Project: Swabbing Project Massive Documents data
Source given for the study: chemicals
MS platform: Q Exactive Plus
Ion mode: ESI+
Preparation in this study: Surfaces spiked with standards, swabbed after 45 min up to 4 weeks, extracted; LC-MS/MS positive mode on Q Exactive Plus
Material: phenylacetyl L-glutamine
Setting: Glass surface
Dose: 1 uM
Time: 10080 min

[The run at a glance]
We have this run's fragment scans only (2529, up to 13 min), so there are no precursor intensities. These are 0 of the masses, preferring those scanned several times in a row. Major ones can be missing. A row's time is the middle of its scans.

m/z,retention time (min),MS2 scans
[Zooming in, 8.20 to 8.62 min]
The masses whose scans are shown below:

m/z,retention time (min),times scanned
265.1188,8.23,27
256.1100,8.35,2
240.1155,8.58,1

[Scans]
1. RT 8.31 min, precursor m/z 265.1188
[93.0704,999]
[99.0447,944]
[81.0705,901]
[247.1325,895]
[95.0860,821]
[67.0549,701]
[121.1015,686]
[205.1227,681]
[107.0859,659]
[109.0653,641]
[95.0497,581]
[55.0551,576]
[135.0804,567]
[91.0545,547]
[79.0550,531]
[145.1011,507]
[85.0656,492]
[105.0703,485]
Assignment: [M+H]+ of C13H16N2O4, probably Phenylacetylglutamine, NC(=O)CCC(NC(=O)Cc1ccccc1)C(=O)O. Confidence 0.75. Likely class: Carboxylic acids and derivatives. This scan alone may not settle the call.
Possible structures for C13H16N2O4 [M+H]+ (probability): 75% Phenylacetylglutamine, NC(=O)CCC(NC(=O)Cc1ccccc1)C(=O)O; 25% not listed
Assigned peaks: 55.0551: C4H7+; 67.0549: C5H7+; 79.0550: C6H7+ (*c1ccccc1); 81.0705: C6H9+; 85.0656: C5H9O+; 91.0545: C7H7+ benzyl/tropylium; 93.0704: C7H9+ (*Cc1ccccc1); 95.0497: C6H7O+; 95.0860: C7H11+; 99.0447: C5H7O2+; 105.0703: C8H9+; 107.0859: C8H11+; 109.0653: C7H9O+; 135.0804: C9H11O+; 145.1011: C11H13+

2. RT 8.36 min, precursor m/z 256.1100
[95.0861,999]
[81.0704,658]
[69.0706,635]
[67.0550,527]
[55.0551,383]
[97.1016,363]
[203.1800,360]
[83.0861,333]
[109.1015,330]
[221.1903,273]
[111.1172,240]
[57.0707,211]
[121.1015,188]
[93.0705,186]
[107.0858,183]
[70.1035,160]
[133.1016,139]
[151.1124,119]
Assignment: Tentative composition C13H19ClNO2+. This scan alone may not settle the call. Confidence 0.70.
Assigned peaks: 55.0551: C4H7+; 57.0707: C4H9+; 67.0550: C5H7+; 69.0706: C5H9+; 81.0704: C6H9+; 83.0861: C6H11+; 93.0705: C7H9+; 95.0861: C7H11+; 97.1016: C7H13+; 107.0858: C8H11+; 109.1015: C8H13+; 111.1172: C8H15+; 133.1016: C10H13+; 151.1124: C10H15O+

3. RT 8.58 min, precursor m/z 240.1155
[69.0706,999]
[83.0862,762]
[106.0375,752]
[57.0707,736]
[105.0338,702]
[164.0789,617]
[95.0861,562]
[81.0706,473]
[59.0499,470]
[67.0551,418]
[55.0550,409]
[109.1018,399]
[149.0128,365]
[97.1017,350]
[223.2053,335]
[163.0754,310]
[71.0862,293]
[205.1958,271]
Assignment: Tentative composition C13H19ClNO+. This scan alone may not settle the call. Confidence 0.74.
Assigned peaks: 55.0550: C4H7+; 57.0707: C4H9+; 59.0499: C3H7O+; 67.0551: C5H7+; 69.0706: C5H9+; 71.0862: C5H11+; 81.0706: C6H9+; 83.0862: C6H11+; 95.0861: C7H11+; 97.1017: C7H13+; 105.0338: C7H5O+; 109.1018: C8H13+

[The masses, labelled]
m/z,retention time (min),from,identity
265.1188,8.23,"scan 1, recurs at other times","likely Phenylacetylglutamine, C13H16N2O4 [M+H]+ (perhaps background, or a peak's tail)"
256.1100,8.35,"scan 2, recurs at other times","tentatively C13H19ClNO2+ (perhaps background, or a peak's tail)"
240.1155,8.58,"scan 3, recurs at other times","tentatively C13H19ClNO+ (perhaps background, or a peak's tail)"